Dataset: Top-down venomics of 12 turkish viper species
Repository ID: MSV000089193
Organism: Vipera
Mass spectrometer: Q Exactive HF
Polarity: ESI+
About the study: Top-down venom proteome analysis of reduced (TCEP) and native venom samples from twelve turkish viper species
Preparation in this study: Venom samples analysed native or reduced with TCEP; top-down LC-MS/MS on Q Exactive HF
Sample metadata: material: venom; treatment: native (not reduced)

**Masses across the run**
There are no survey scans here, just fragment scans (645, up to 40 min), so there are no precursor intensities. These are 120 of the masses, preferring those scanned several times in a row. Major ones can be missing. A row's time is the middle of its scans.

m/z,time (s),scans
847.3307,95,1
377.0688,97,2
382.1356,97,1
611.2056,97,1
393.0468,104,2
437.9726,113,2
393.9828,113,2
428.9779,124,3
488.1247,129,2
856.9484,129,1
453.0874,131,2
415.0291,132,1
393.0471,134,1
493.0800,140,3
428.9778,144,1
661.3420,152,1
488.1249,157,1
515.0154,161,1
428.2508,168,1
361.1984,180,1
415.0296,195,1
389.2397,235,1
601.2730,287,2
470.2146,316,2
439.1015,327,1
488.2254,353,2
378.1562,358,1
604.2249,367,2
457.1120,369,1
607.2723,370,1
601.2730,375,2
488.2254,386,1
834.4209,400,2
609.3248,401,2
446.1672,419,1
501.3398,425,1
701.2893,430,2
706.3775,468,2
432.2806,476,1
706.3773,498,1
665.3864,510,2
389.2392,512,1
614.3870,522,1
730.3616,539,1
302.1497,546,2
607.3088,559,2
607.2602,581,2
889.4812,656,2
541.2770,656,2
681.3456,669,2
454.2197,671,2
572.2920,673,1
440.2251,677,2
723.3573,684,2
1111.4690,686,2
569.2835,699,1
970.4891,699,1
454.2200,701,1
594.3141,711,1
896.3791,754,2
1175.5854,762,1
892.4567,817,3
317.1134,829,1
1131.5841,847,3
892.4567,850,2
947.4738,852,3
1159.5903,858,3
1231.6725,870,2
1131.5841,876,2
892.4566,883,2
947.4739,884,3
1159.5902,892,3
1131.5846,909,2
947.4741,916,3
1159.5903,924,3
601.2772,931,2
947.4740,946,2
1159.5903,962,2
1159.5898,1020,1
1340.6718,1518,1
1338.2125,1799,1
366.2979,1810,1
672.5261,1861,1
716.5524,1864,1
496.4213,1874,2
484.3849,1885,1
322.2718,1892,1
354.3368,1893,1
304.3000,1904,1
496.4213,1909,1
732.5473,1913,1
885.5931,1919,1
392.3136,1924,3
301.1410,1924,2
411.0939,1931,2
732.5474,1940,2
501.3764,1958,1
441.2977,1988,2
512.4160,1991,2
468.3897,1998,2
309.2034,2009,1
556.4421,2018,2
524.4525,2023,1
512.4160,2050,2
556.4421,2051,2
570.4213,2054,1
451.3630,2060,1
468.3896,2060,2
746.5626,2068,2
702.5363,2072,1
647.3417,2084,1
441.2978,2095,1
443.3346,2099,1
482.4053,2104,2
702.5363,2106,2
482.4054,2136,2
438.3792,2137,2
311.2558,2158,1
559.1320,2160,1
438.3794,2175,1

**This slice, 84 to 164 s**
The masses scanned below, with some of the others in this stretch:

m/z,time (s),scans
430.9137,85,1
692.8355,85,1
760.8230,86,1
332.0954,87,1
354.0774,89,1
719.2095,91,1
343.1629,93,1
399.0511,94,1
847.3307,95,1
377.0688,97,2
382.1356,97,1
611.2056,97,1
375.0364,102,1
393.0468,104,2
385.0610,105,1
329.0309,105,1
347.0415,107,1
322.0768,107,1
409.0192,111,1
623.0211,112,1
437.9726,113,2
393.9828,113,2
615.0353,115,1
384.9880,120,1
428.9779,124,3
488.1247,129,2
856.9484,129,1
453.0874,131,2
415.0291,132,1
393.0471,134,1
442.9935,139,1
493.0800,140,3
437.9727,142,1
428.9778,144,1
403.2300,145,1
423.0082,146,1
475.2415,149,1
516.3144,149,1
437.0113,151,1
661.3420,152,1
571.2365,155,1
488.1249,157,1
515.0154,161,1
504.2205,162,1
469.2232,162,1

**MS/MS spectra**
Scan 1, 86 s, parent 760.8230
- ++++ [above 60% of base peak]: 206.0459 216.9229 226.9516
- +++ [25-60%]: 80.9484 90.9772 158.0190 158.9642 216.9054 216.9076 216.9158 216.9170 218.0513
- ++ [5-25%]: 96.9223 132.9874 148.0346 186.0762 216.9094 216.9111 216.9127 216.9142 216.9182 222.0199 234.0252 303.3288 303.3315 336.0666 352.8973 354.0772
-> Not annotated.

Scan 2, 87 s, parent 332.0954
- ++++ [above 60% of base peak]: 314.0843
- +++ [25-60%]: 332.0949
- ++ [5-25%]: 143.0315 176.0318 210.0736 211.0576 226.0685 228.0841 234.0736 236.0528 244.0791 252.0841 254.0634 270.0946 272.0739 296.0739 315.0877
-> Neutral formula C11H19NO9 ([M+Na]+); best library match N-acetylneuraminate, SMILES CC(O)=NC1C(O)CC(O)(C(=O)O)OC1C(O)C(O)CO.
Assigned peaks:
- m/z 332.0949 C11H19NNaO9+ precursor
- m/z 314.0843 C11H17NNaO8+
- m/z 272.0739 C9H15NNaO7+
- m/z 270.0946 C10H17NNaO6+
- m/z 254.0634 C9H13NNaO6+
- m/z 252.0841 C10H15NNaO5+
- m/z 244.0791 C8H15NNaO6+
- m/z 228.0841 C8H15NNaO5+
- m/z 226.0685 C8H13NNaO5+
- m/z 211.0576 C8H12NaO5+
- m/z 210.0736 C8H13NNaO4+
- m/z 143.0315 C4H8NaO4+

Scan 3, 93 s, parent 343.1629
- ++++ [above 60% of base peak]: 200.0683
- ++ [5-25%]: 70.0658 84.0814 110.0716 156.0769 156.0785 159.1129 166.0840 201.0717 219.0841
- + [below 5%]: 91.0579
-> Ion formula probably C17H24N2NaO4+.
Assigned peaks:
- m/z 200.0683 C10H11NNaO2+
- m/z 166.0840 C7H13NNaO2+
- m/z 159.1129 C7H15N2O2+
- m/z 156.0785 C9H11NNa+
- m/z 84.0814 C5H10N+
- m/z 70.0658 C4H8N+

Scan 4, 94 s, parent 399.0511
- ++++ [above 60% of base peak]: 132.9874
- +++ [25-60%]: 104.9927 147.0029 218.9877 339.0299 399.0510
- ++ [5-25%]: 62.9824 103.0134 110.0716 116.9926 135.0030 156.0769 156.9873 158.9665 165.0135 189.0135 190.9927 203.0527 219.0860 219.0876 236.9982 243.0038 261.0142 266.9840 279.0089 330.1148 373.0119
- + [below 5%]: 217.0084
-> Precursor loses C2H4O2 to 339.0299, C6H12O6 to 218.9877. Small ions: 156.0769 C6H10N3O2+, 110.0716 C5H8N3+.

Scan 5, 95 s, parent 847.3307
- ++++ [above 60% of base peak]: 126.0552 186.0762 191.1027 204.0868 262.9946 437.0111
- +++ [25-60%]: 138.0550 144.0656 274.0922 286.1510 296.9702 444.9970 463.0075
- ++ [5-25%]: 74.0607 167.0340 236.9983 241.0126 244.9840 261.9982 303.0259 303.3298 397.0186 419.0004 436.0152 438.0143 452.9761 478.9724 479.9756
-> Ion C32H55N4O22+, likely [M+H]+ of C32H54N4O22; structure open.
Structure candidates for C32H54N4O22 [M+H]+, most likely first:
- CC(=O)NC1C(OC2C(CO)OC(OC3C(CO)OC(OC4C(CO)OC(O)C(NC(=O)CO)C4O)C(NC(C)=O)C3O)C(NC(C)=O)C2O)OC(CO)C(O)C1O: 20%
- CC(=O)NC(C(=O)O)C(O)C(OC1OC(CO)C(OC2OC(CO)C(OC3OC(CO)C(O)C(O)C3NC(C)=O)C(O)C2NC(C)=O)C(O)C1NC(C)=O)C(O)CO: 8%
- CC(=O)NC1C(OC2C(CO)OC(OC3C(O)C(CO)OC(OC4C(CO)OC(O)C(NC(=O)CO)C4O)C3NC(C)=O)C(NC(C)=O)C2O)OC(CO)C(O)C1O (in silico): 3%
- other: 69%
Assigned peaks:
- m/z 463.0075 C9H11N4O18+
- m/z 452.9761 C8H9N2O20+
- m/z 444.9970 C9H9N4O17+
- m/z 436.0152 C17H10NO13+
- m/z 303.0259 C13H7N2O7+
- m/z 286.1510 C10H24NO8+
- m/z 274.0922 C11H16NO7+
- m/z 236.9983 C5H5N2O9+
- m/z 204.0868 C8H14NO5+
- m/z 191.1027 C7H15N2O4+
- m/z 186.0762 C8H12NO4+
- m/z 167.0340 C8H7O4+
- m/z 144.0656 C6H10NO3+
- m/z 138.0550 C7H8NO2+
- m/z 126.0552 C6H8NO2+
- m/z 74.0607 C3H8NO+

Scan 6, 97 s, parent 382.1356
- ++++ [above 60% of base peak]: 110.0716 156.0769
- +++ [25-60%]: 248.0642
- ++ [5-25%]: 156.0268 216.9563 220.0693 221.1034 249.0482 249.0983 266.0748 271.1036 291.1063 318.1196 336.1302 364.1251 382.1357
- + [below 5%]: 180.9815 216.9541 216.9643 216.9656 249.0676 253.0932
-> Ion C15H20N5O7+, likely [M+H]+ of C15H19N5O7; structure open.
Structure candidates for C15H19N5O7 [M+H]+, most likely first:
- O=C(O)CC(NC(=O)C1CCC(=O)N1)C(=O)NC(Cc1cnc[nH]1)C(=O)O (in silico): 12%
- other: 88%
Assigned peaks:
- m/z 382.1357 C15H20N5O7+ precursor
- m/z 364.1251 C15H18N5O6+
- m/z 336.1302 C14H18N5O5+
- m/z 318.1196 C14H16N5O4+
- m/z 271.1036 C10H15N4O5+
- m/z 253.0932 C10H13N4O4+
- m/z 249.0983 C11H13N4O3+
- m/z 248.0642 C8H12N2O7+•
- m/z 221.1034 C10H13N4O2+
- m/z 156.0769 C6H10N3O2+
- m/z 110.0716 C5H8N3+

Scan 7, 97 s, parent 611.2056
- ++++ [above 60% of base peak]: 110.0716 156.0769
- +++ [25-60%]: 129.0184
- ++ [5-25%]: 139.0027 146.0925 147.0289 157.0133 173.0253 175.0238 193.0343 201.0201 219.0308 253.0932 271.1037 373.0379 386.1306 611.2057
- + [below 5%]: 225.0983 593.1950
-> Ion C23H31N8O12+, likely [M+H]+ of C23H30N8O12; structure open.
Structure candidates for C23H30N8O12 [M+H]+, most likely first:
- NC(=O)CC(NC(=O)C(CC(=O)O)NC(=O)C1CCC(=O)N1)C(=O)NC(CC(=O)O)C(=O)NC(Cc1cnc[nH]1)C(=O)O (in silico): 10%
- other: 90%
Assigned peaks:
- m/z 611.2057 C23H31N8O12+ precursor
- m/z 593.1950 C23H29N8O11+
- m/z 373.0379 C10H9N6O10+
- m/z 253.0932 C10H13N4O4+
- m/z 225.0983 C9H13N4O3+
- m/z 193.0343 C6H9O7+
- m/z 175.0238 C6H7O6+
- m/z 157.0133 C6H5O5+
- m/z 156.0769 C6H10N3O2+
- m/z 147.0289 C5H7O5+
- m/z 146.0925 C5H12N3O2+
- m/z 129.0184 C5H5O4+
- m/z 110.0716 C5H8N3+

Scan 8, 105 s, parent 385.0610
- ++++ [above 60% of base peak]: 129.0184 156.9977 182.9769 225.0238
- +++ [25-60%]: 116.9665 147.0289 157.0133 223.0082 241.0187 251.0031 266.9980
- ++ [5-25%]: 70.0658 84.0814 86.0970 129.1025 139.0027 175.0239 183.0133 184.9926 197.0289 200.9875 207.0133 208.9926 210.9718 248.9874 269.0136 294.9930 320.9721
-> Ion C12H17O14+; neutral C12H16O14, RDBE 5; structure open.
Assigned peaks:
- m/z 294.9930 C8H7O12+
- m/z 269.0136 C7H9O11+
- m/z 266.9980 C7H7O11+
- m/z 251.0031 C7H7O10+
- m/z 248.9874 C7H5O10+
- m/z 241.0187 C6H9O10+
- m/z 225.0238 C6H9O9+
- m/z 223.0082 C6H7O9+
- m/z 208.9926 C5H5O9+
- m/z 207.0133 C6H7O8+
- m/z 197.0289 C5H9O8+
- m/z 183.0133 C4H7O8+
- m/z 175.0239 C6H7O6+
- m/z 157.0133 C6H5O5+
- m/z 147.0289 C5H7O5+
- m/z 129.0184 C5H5O4+

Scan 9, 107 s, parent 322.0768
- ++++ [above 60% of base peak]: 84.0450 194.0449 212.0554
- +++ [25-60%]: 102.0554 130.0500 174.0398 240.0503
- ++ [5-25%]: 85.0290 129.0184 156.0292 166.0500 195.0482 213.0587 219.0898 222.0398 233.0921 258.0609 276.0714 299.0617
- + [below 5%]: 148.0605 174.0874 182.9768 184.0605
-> Ion C11H16NO10+, likely [M+H]+ of C11H15NO10; structure open.
Assigned peaks:
- m/z 276.0714 C10H14NO8+
- m/z 258.0609 C10H12NO7+
- m/z 240.0503 C10H10NO6+
- m/z 222.0398 C10H8NO5+
- m/z 212.0554 C9H10NO5+
- m/z 194.0449 C9H8NO4+
- m/z 184.0605 C8H10NO4+
- m/z 174.0398 C6H8NO5+
- m/z 166.0500 C8H8NO3+
- m/z 156.0292 C6H6NO4+
- m/z 148.0605 C5H10NO4+
- m/z 130.0500 C5H8NO3+
- m/z 129.0184 C5H5O4+
- m/z 102.0554 C4H8NO2+
- m/z 85.0290 C4H5O2+
- m/z 84.0450 C4H6NO+

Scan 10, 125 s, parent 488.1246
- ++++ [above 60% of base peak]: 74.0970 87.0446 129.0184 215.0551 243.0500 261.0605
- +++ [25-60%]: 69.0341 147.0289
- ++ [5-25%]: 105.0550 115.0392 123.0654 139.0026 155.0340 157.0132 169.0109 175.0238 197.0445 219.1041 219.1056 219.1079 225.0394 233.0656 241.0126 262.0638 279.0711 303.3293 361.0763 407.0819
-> The ion is C16H26NO16+. Likely class: Carboxylic acids and derivatives.
Assigned peaks:
- m/z 407.0819 C15H19O13+
- m/z 361.0763 C14H17O11+
- m/z 279.0711 C10H15O9+
- m/z 261.0605 C10H13O8+
- m/z 243.0500 C10H11O7+
- m/z 233.0656 C9H13O7+
- m/z 225.0394 C10H9O6+
- m/z 215.0551 C9H11O6+
- m/z 197.0445 C9H9O5+
- m/z 175.0238 C6H7O6+
- m/z 157.0132 C6H5O5+
- m/z 155.0340 C7H7O4+
- m/z 147.0289 C5H7O5+
- m/z 129.0184 C5H5O4+
- m/z 123.0654 C4H11O4+
- m/z 115.0392 C5H7O3+
- m/z 105.0550 C4H9O3+
- m/z 87.0446 C4H7O2+
- m/z 69.0341 C4H5O+

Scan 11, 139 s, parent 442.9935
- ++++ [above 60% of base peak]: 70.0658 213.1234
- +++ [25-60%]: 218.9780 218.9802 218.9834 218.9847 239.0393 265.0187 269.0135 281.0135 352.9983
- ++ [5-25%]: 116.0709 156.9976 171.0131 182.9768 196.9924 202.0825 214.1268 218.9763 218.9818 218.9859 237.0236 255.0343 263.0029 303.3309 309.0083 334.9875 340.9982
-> Small ions: 116.0709 C5H10NO2+.

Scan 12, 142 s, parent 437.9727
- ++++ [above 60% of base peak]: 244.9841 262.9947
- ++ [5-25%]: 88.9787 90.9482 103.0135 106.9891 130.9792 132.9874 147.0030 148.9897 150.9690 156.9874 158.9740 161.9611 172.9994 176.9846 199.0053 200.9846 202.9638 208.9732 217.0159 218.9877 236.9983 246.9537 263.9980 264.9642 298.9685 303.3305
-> Reads as inorganic or metal-containing ion.

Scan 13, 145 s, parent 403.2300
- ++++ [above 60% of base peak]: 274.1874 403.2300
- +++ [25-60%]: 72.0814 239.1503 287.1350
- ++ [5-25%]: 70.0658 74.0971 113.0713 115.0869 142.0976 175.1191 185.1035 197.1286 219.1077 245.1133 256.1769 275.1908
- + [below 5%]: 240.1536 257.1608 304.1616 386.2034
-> [M+H]+ of C16H30N6O6; a weak lead is Val-Arg-Glu, CC(C)C(N)C(=O)NC(CCCN=C(N)N)C(=O)NC(CCC(=O)O)C(=O)O or something close to it. Likely class: Polypeptides.
Structure candidates for C16H30N6O6 [M+H]+, most likely first:
- Val-Arg-Glu, CC(C)C(N)C(=O)NC(CCCN=C(N)N)C(=O)NC(CCC(=O)O)C(=O)O: 38%
- other: 62%
Assigned peaks:
- m/z 403.2300 C16H31N6O6+ precursor
- m/z 386.2034 C16H28N5O6+
- m/z 304.1616 C11H22N5O5+
- m/z 287.1350 C11H19N4O5+
- m/z 274.1874 C11H24N5O3+
- m/z 257.1608 C11H21N4O3+
- m/z 256.1769 C11H22N5O2+
- m/z 245.1133 C10H17N2O5+
- m/z 239.1503 C11H19N4O2+
- m/z 197.1286 C10H17N2O2+
- m/z 185.1035 C7H13N4O2+
- m/z 175.1191 C6H15N4O2+
- m/z 142.0976 C6H12N3O+
- m/z 115.0869 C5H11N2O+
- m/z 113.0713 C5H9N2O+
- m/z 74.0971 C4H12N+
- m/z 72.0814 C4H10N+
- m/z 70.0658 C4H8N+

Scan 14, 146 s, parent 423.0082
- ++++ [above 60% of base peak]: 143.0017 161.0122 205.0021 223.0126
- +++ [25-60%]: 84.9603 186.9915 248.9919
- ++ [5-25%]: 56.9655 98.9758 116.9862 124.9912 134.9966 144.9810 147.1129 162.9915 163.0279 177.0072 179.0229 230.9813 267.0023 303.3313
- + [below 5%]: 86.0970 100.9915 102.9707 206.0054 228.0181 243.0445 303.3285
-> Reads as metal adduct ion.

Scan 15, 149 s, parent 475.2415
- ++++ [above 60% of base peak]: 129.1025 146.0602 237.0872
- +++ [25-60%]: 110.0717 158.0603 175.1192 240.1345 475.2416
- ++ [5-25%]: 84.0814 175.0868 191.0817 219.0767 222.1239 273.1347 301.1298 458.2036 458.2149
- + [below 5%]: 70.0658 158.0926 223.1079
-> Formula candidates: C21H31N8O5+ 0.19. Small ions: 129.1025 C6H13N2O+, 110.0717 C5H8N3+.

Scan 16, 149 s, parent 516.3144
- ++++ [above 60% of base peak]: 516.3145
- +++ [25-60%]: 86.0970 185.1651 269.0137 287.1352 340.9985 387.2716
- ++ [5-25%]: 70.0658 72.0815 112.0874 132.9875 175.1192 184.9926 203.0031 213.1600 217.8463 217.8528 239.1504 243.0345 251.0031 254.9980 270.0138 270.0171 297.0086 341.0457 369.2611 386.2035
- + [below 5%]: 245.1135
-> Precursor loses C5H7NO3 to 387.2716. Small ions: 112.0874 C5H10N3+, 86.0970 C5H12N+.

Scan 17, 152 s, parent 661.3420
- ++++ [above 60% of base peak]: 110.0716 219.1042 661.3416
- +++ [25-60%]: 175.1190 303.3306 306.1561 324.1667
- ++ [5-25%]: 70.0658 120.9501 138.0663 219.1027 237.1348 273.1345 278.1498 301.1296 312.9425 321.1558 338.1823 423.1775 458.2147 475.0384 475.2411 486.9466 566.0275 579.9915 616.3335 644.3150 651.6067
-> Precursor loses NH3 to 644.3150. Small ions: 138.0663 C6H8N3O+, 110.0716 C5H8N3+.

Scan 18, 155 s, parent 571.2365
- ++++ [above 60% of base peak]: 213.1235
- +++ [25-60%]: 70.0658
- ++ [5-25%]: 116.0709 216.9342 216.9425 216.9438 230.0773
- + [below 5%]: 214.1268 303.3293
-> Ion C23H35N6O11+, likely [M+H]+ of C23H34N6O11; structure open.
Structure candidates for C23H34N6O11 [M+H]+, most likely first:
- NC(=O)CC(NC(=O)C(N)CC(=O)O)C(=O)NC(CCC(=O)O)C(=O)N1CCCC1C(=O)N1CCCC1C(=O)O (in silico): 19%
- other: 81%
Assigned peaks:
- m/z 230.0773 C8H12N3O5+
- m/z 213.1235 C10H17N2O3+
- m/z 116.0709 C5H10NO2+
- m/z 70.0658 C4H8N+

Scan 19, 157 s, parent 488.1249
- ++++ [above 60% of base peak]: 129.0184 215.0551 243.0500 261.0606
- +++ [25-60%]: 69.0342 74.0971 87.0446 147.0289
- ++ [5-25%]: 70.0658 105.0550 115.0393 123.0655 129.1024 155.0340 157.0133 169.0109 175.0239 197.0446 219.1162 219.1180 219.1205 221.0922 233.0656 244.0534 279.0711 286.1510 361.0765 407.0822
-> The ion is C16H26NO16+.
Assigned peaks:
- m/z 407.0822 C15H19O13+
- m/z 361.0765 C14H17O11+
- m/z 279.0711 C10H15O9+
- m/z 261.0606 C10H13O8+
- m/z 243.0500 C10H11O7+
- m/z 233.0656 C9H13O7+
- m/z 215.0551 C9H11O6+
- m/z 197.0446 C9H9O5+
- m/z 175.0239 C6H7O6+
- m/z 157.0133 C6H5O5+
- m/z 155.0340 C7H7O4+
- m/z 147.0289 C5H7O5+
- m/z 129.0184 C5H5O4+
- m/z 123.0655 C4H11O4+
- m/z 115.0393 C5H7O3+
- m/z 105.0550 C4H9O3+
- m/z 87.0446 C4H7O2+
- m/z 69.0342 C4H5O+

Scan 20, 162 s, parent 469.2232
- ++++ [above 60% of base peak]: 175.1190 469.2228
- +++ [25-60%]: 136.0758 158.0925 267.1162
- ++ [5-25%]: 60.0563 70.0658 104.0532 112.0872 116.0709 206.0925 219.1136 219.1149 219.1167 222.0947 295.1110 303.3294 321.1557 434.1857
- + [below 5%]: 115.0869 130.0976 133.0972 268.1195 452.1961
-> Ion formula probably C20H33N6O5S+.
Structure candidates for C20H32N6O5S [M+H]+, most likely first:
- Tyr-Met-Arg, CSCCC(NC(=O)C(N)Cc1ccc(O)cc1)C(=O)NC(CCCN=C(N)N)C(=O)O: 13%
- Met-Tyr-Arg, CSCCC(N)C(=O)NC(Cc1ccc(O)cc1)C(=O)NC(CCCN=C(N)N)C(=O)O: 12%
- CSCCC(N)C(=O)NC(Cc1ccccc1O)C(=O)NC(CCCN=C(N)N)C(=O)O (in silico): 4%
- CS(=O)CCC(NC(=O)C(N)Cc1ccccc1)C(=O)NC(CCCNC(=N)N)C(=O)O (in silico): 3%
- other: 68%
Assigned peaks:
- m/z 469.2228 C20H33N6O5S+ precursor
- m/z 452.1961 C20H30N5O5S+
- m/z 434.1857 C20H28N5O4S+
- m/z 321.1557 C15H21N4O4+
- m/z 295.1110 C14H19N2O3S+
- m/z 267.1162 C13H19N2O2S+
- m/z 222.0947 C12H16NOS+
- m/z 219.1136 C12H15N2O2+
- m/z 206.0925 C10H12N3O2+
- m/z 175.1190 C6H15N4O2+
- m/z 158.0925 C6H12N3O2+
- m/z 136.0758 C8H10NO+
- m/z 133.0972 C5H13N2O2+
- m/z 130.0976 C5H12N3O+
- m/z 116.0709 C5H10NO2+
- m/z 115.0869 C5H11N2O+
- m/z 112.0872 C5H10N3+
- m/z 104.0532 C4H10NS+
- m/z 70.0658 C4H8N+

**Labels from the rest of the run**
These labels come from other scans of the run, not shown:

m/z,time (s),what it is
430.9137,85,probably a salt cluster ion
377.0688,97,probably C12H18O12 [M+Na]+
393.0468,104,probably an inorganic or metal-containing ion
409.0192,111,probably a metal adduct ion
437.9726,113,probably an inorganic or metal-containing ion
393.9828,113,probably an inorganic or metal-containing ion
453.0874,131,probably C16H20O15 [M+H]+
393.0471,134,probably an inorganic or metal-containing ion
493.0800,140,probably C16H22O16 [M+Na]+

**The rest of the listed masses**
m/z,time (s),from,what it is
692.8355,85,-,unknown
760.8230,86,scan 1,unknown
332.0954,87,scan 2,"putatively N-acetylneuraminate, C11H19NO9 [M+Na]+"
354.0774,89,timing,probably [M+2Na-H]+ of the molecule that gives 332.0954 (putatively N-acetylneuraminate)
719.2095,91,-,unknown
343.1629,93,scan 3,tentatively C17H24N2NaO4+
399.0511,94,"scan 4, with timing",probably [M+2Na-H]+ of the molecule that gives 377.0688 (C12H18O12)
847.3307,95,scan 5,probably C32H54N4O22 [M+H]+
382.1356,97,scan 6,probably C15H19N5O7 [M+H]+
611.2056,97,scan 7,probably C23H30N8O12 [M+H]+
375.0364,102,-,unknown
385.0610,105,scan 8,C12H17O14+
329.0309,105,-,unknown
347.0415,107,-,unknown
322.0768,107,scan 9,probably C11H15NO10 [M+H]+
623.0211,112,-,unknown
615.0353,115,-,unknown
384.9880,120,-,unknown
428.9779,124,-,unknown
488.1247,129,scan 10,C16H26NO16+
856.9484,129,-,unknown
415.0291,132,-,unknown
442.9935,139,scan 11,unknown
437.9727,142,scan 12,probably an inorganic or metal-containing ion
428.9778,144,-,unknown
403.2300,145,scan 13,"tentatively Val-Arg-Glu or an isomer, C16H30N6O6 [M+H]+"
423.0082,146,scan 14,probably a metal adduct ion
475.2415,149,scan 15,unknown
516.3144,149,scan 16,unknown
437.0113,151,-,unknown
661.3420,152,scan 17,unknown
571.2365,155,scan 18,probably C23H34N6O11 [M+H]+
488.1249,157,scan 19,C16H26NO16+
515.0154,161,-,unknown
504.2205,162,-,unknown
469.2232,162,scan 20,tentatively C20H33N6O5S+

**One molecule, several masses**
- At 87 s, 2 masses probably come from one molecule, putatively N-acetylneuraminate (C11H19NO9): 332.0954 [M+Na]+ and 354.0774 [M+2Na-H]+.
- At 97 s, 2 masses probably come from one molecule, C12H18O12: 377.0688 [M+Na]+ and 399.0511 [M+2Na-H]+.